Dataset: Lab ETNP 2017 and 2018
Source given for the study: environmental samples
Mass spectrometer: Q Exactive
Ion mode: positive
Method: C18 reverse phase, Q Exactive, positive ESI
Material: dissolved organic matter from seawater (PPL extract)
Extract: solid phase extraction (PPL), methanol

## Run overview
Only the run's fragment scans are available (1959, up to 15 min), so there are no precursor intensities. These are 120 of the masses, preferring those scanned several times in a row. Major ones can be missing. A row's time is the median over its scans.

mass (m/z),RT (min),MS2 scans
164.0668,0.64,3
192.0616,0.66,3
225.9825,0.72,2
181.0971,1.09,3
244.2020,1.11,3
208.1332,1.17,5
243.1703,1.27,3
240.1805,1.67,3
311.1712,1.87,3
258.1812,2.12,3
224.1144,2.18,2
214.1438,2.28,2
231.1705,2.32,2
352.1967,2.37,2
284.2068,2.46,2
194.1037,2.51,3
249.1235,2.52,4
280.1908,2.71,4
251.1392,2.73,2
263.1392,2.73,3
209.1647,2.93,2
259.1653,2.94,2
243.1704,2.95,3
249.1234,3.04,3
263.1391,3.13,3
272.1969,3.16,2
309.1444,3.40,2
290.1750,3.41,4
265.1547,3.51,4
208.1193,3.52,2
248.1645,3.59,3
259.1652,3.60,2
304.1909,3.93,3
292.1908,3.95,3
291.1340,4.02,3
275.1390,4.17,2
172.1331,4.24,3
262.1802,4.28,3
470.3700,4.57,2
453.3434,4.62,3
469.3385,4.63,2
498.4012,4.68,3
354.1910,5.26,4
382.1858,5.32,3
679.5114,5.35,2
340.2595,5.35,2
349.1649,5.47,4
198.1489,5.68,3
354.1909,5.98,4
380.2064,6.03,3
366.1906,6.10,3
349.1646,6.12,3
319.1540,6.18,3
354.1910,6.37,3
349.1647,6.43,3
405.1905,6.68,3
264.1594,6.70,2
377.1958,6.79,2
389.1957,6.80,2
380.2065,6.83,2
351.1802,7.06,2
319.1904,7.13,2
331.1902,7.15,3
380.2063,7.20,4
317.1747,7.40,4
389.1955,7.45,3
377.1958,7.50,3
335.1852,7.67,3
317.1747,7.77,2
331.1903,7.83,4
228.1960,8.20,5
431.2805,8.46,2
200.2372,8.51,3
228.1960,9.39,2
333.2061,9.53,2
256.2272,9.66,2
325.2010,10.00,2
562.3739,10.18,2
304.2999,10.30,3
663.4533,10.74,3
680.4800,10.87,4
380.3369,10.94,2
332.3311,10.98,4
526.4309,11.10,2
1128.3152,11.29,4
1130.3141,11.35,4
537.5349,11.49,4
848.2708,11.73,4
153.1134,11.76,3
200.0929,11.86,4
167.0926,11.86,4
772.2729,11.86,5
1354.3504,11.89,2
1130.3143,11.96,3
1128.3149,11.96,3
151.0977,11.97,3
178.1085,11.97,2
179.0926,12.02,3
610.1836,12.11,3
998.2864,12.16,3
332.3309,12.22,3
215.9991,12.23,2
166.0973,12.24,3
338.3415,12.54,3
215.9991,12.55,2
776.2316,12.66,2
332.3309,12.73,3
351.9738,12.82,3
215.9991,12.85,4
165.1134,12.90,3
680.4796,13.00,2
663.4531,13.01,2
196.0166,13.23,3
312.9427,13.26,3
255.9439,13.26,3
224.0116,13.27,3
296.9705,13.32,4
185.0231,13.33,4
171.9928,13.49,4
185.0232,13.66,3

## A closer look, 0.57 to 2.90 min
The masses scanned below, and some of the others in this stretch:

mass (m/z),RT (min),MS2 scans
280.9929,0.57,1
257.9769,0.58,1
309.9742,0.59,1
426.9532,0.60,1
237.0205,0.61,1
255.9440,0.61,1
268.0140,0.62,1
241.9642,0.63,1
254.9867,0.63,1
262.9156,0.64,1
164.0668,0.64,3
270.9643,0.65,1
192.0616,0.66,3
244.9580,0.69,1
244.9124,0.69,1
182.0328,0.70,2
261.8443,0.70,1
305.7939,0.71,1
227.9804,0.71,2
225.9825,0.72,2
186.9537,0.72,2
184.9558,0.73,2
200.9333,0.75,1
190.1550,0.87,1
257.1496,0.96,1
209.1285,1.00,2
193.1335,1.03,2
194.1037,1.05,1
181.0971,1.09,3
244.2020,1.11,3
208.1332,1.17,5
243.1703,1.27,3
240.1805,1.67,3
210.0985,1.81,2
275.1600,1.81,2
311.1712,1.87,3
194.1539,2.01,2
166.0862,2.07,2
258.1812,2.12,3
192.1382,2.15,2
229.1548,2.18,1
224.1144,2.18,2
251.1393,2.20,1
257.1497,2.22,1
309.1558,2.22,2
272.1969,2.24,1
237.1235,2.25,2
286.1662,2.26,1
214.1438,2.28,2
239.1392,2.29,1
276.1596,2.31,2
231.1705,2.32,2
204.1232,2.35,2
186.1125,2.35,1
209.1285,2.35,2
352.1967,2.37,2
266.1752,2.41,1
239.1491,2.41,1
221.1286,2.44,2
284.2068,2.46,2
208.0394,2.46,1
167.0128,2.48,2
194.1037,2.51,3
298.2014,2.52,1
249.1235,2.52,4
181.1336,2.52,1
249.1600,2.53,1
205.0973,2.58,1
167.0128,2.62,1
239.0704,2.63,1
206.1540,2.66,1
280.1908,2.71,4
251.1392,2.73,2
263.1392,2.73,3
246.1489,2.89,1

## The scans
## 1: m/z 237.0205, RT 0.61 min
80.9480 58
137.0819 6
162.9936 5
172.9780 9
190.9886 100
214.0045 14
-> Likely metal adduct ion.

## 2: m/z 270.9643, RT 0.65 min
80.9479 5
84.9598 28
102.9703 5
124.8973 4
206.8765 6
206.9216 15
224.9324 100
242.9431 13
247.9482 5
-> Likely inorganic or metal-containing ion.

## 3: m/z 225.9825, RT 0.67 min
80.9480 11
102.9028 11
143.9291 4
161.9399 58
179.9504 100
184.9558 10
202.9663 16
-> Likely inorganic or metal-containing ion.

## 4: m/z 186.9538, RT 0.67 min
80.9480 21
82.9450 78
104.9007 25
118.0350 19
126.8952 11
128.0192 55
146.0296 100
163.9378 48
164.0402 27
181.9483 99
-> Not annotated.

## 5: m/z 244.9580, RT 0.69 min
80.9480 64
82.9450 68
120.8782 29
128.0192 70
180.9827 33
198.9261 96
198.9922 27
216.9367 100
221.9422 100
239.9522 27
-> Likely inorganic or metal-containing ion.

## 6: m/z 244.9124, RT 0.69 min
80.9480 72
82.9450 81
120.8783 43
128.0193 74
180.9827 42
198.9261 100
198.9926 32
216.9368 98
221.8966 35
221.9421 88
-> Likely inorganic or metal-containing ion.

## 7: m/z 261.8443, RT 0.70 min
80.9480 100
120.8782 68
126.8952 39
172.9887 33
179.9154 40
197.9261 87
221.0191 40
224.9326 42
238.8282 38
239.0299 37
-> Likely inorganic or metal-containing ion.

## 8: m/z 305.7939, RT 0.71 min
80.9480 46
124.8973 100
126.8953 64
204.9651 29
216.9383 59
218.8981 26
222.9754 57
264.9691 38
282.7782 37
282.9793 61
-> Likely inorganic or metal-containing ion.

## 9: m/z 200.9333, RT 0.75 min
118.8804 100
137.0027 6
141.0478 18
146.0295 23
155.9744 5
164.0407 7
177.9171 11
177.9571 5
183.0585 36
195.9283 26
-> Likely inorganic or metal-containing ion. This scan alone may not settle the call.

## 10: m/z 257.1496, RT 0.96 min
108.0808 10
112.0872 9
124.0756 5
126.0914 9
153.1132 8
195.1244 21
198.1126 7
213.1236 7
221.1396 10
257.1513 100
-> Small ions: 153.1132 C7H13N4+, 126.0914 C7H12NO+, 124.0756 C7H10NO+, 112.0872 C5H10N3+, 108.0808 C7H10N+.

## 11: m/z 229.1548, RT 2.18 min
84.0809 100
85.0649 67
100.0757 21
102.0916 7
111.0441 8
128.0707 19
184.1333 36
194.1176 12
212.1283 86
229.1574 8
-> The ion is C11H21N2O3+.
Annotated peaks:
84.0809 C5H10N+ loss of C6H11NO3
85.0649 C5H9O+ loss of C6H12N2O2
100.0757 C5H10NO+ loss of C6H11NO2
102.0916 C5H12NO+ loss of C6H9NO2
111.0441 C6H7O2+ loss of C5H14N2O
128.0707 C6H10NO2+ loss of C5H11NO
184.1333 C10H18NO2+ loss of CH3NO
194.1176 C11H16NO2+ loss of H2O + NH3
212.1283 C11H18NO3+ loss of NH3
229.1574 C11H21N2O3+ (precursor)

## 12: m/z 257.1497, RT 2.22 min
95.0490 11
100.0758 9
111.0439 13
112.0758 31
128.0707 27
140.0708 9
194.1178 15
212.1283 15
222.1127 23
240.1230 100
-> The ion is C12H21N2O4+.
Annotated peaks:
95.0490 C6H7O+ loss of C6H14N2O3
100.0758 C5H10NO+ loss of C7H11NO3
111.0439 C6H7O2+ loss of C6H14N2O2
112.0758 C6H10NO+ loss of C6H11NO3
128.0707 C6H10NO2+ loss of C6H11NO2
140.0708 C7H10NO2+ loss of C5H11NO2
194.1178 C11H16NO2+ loss of CH5NO2
212.1283 C11H18NO3+ loss of CH3NO
222.1127 C12H16NO3+ loss of H2O + NH3
240.1230 C12H18NO4+ loss of NH3

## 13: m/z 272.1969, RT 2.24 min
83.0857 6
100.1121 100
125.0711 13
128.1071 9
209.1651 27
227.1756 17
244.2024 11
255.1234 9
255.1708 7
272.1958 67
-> Ion C13H26N3O3+, likely [M+H]+ of C13H25N3O3; structure open.
Annotated peaks:
83.0857 C6H11+ loss of C7H15N3O3
100.1121 C6H14N+ loss of C7H12N2O3
125.0711 C6H9N2O+ loss of C7H17NO2
128.1071 C7H14NO+ loss of C6H12N2O2
209.1651 C12H21N2O+ loss of CH5NO2
227.1756 C12H23N2O2+ loss of CH3NO
244.2024 C12H26N3O2+ loss of CO
255.1708 C13H23N2O3+ loss of NH3
272.1958 C13H26N3O3+ (precursor)

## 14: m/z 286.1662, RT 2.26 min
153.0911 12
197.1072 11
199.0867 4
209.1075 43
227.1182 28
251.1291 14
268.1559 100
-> C15H20N5O+ fits the precursor's mass; [M+H]+ of C15H19N5O. Structure not assigned.
Annotated peaks:
197.1072 C13H13N2+ loss of C2H7N3O
199.0867 C12H11N2O+ loss of C3H9N3
209.1075 C14H13N2+ loss of CH7N3O
227.1182 C14H15N2O+ loss of CH5N3
251.1291 C15H15N4+ loss of H2O + NH3
268.1559 C15H18N5+ loss of H2O

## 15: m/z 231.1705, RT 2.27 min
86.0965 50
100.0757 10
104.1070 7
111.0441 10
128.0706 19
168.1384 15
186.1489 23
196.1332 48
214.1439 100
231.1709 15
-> The ion is C11H23N2O3+. Class: Fatty Acyls.
Annotated peaks:
86.0965 C5H12N+ loss of C6H11NO3
100.0757 C5H10NO+ loss of C6H13NO2
104.1070 C5H14NO+ loss of C6H9NO2
111.0441 C6H7O2+
128.0706 C6H10NO2+ loss of C5H13NO
168.1384 C10H18NO+ loss of CH5NO2
186.1489 C10H20NO2+ loss of CH3NO
196.1332 C11H18NO2+ loss of H2O + NH3
214.1439 C11H20NO3+ loss of NH3
231.1709 C11H23N2O3+ (precursor)

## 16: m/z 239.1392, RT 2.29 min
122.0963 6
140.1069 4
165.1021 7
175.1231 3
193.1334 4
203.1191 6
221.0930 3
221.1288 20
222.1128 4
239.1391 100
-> The ion is C12H19N2O3+.
Annotated peaks:
122.0963 C8H12N+ loss of C4H7NO3
140.1069 C8H14NO+ loss of C4H5NO2
165.1021 C9H13N2O+ loss of C3H6O2
175.1231 C11H15N2+ loss of CH2O2 + H2O
193.1334 C11H17N2O+ loss of CH2O2
221.1288 C12H17N2O2+ loss of H2O
222.1128 C12H16NO3+ loss of NH3
239.1391 C12H19N2O3+ (precursor)

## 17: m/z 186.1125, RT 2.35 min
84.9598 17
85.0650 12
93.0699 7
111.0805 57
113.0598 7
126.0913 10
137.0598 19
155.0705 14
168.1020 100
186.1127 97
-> The ion is C9H16NO3+.
Annotated peaks:
85.0650 C5H9O+ loss of C4H7NO2
93.0699 C7H9+ loss of C2H7NO3
111.0805 C7H11O+ loss of C2H5NO2
113.0598 C6H9O2+ loss of C3H7NO
126.0913 C7H12NO+ loss of C2H4O2
137.0598 C8H9O2+
155.0705 C8H11O3+ loss of CH5N
168.1020 C9H14NO2+ loss of H2O
186.1127 C9H16NO3+ (precursor)

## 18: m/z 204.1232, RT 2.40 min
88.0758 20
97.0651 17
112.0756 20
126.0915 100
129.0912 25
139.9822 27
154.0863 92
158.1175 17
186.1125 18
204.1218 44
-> The ion is C9H18NO4+.
Annotated peaks:
88.0758 C4H10NO+ loss of C5H8O3
97.0651 C6H9O+ loss of C3H9NO3
112.0756 C6H10NO+ loss of C3H8O3
126.0915 C7H12NO+ loss of C2H6O3
129.0912 C7H13O2+ loss of C2H5NO2
154.0863 C8H12NO2+
158.1175 C8H16NO2+ loss of CH2O2
186.1125 C9H16NO3+ loss of H2O
204.1218 C9H18NO4+ (precursor)

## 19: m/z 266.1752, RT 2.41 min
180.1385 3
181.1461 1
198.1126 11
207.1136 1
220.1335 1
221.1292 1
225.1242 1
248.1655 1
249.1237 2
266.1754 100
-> Tentative composition C15H24NO3+.
Annotated peaks:
180.1385 C11H18NO+ loss of C4H6O2
198.1126 C10H16NO3+ loss of C5H8
220.1335 C13H18NO2+ loss of C2H6O
248.1655 C15H22NO2+ loss of H2O
266.1754 C15H24NO3+ (precursor)

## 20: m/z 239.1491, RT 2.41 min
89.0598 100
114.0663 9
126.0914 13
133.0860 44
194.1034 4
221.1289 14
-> The ion is C10H23O6+. Class: Organooxygen compounds. May be an in-source fragment.
Annotated peaks:
89.0598 C4H9O2+ loss of C6H14O4
133.0860 C6H13O3+ loss of C4H10O3

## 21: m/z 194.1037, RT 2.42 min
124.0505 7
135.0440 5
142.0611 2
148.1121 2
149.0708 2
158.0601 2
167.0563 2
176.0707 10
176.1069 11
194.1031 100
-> The ion is C8H12N5O+. This scan alone may not settle the call.

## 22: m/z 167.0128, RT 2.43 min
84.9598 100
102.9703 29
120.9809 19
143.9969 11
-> Likely inorganic or metal-containing ion.

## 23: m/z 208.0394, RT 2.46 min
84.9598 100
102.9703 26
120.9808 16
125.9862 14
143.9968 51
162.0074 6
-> Likely calcium adduct ion: CaC7H10N3O2+.

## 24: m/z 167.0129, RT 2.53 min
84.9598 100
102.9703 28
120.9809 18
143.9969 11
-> Likely inorganic or metal-containing ion.

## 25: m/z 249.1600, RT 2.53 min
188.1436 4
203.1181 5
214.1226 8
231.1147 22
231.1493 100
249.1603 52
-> Ion C14H21N2O2+, likely [M+H]+ of C14H20N2O2; structure open.
Annotated peaks:
188.1436 C13H18N+ loss of CH3NO2
203.1181 C12H15N2O+ loss of C2H6O
214.1226 C14H16NO+ loss of H2O + NH3
231.1493 C14H19N2O+ loss of H2O
249.1603 C14H21N2O2+ (precursor)

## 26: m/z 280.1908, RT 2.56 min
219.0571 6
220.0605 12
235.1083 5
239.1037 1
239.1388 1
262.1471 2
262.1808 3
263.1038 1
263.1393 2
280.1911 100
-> Likely calcium adduct ion: CaC10H30N3O3+.

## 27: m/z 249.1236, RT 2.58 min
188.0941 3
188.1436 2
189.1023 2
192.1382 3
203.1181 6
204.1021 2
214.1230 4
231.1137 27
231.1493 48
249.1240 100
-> Tentative composition C13H17N2O3+.

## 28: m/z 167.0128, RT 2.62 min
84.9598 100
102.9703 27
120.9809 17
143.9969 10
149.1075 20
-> Likely inorganic or metal-containing ion.

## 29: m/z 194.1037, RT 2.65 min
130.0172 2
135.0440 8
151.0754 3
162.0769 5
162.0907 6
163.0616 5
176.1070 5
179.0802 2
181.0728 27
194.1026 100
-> Tentative composition C8H12N5O+. The call may need more than this one scan.

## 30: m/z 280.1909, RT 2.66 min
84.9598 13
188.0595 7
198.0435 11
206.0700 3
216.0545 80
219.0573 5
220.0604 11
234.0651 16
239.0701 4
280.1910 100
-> Tentative composition C16H26NO3+. This scan alone may not settle the call.

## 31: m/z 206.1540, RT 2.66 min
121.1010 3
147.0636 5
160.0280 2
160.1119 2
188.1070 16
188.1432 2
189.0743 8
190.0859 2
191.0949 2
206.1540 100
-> Tentative composition C13H20NO+. This ion alone may not settle the call.

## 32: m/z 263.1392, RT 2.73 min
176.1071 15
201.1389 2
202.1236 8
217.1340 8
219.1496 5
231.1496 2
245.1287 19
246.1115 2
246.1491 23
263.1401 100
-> The ion is C14H19N2O3+.
Annotated peaks:
176.1071 C11H14NO+ loss of C3H5NO2
201.1389 C13H17N2+ loss of CH2O3
202.1236 C13H16NO+ loss of CH3NO2
217.1340 C13H17N2O+ loss of CH2O2
219.1496 C13H19N2O+ loss of CO2
245.1287 C14H17N2O2+ loss of H2O
263.1401 C14H19N2O3+ (precursor)

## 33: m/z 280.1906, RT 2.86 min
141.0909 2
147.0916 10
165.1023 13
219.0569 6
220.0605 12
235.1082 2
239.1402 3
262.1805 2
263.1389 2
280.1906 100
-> Tentative composition C16H26NO3+. This scan alone may not settle the call.

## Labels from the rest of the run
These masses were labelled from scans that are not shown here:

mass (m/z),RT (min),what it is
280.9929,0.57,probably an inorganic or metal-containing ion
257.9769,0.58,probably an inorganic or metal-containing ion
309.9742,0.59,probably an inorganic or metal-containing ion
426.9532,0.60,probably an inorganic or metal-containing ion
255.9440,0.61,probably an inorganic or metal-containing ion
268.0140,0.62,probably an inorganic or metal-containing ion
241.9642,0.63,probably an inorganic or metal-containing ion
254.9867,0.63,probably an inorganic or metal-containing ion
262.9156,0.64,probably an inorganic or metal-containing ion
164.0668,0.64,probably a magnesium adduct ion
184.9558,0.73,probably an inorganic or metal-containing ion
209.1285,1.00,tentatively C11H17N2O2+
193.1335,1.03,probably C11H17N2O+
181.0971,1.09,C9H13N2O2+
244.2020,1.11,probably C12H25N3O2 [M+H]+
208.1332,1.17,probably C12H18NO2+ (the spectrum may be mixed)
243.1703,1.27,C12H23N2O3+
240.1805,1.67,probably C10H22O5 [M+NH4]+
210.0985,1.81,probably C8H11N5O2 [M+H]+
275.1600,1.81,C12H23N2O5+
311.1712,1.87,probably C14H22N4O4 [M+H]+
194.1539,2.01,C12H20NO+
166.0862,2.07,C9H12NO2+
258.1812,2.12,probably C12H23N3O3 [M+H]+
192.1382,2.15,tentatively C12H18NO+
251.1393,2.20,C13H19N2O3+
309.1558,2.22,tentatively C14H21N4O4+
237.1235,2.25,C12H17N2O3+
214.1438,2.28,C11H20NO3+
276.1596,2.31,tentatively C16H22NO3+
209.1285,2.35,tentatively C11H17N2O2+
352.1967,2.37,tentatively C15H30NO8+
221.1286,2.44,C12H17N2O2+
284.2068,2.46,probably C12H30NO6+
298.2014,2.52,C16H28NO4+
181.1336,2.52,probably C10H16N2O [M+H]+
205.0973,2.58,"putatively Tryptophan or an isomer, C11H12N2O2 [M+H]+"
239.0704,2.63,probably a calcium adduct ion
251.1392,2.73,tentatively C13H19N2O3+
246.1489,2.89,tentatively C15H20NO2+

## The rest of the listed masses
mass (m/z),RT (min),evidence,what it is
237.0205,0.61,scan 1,probably a metal adduct ion
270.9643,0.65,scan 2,probably an inorganic or metal-containing ion
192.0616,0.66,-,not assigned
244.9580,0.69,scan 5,probably an inorganic or metal-containing ion
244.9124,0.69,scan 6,probably an inorganic or metal-containing ion
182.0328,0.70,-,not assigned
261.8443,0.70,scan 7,probably an inorganic or metal-containing ion
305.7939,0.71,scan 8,probably an inorganic or metal-containing ion
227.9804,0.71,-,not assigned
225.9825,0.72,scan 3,probably an inorganic or metal-containing ion
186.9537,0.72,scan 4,not assigned
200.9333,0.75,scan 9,probably an inorganic or metal-containing ion
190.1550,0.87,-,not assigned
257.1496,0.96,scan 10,not assigned
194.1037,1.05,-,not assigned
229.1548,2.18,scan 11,C11H21N2O3+
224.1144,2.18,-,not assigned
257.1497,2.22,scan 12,C12H21N2O4+
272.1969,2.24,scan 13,probably C13H25N3O3 [M+H]+
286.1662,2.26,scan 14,probably C15H19N5O [M+H]+
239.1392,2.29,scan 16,C12H19N2O3+
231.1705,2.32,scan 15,C11H23N2O3+
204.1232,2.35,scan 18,C9H18NO4+
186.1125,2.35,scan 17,C9H16NO3+
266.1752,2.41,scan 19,tentatively C15H24NO3+
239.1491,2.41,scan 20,C10H23O6+
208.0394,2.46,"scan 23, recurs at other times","probably a calcium adduct ion (perhaps background, or a peak's tail)"
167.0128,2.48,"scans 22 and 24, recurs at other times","probably an inorganic or metal-containing ion (perhaps background, or a peak's tail)"
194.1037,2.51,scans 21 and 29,probably C8H12N5O+
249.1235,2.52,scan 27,tentatively C13H17N2O3+
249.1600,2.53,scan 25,probably C14H20N2O2 [M+H]+
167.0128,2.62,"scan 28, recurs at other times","probably an inorganic or metal-containing ion (perhaps background, or a peak's tail)"
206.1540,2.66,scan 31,tentatively C13H20NO+
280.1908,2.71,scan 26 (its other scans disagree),probably a calcium adduct ion
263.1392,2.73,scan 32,C14H19N2O3+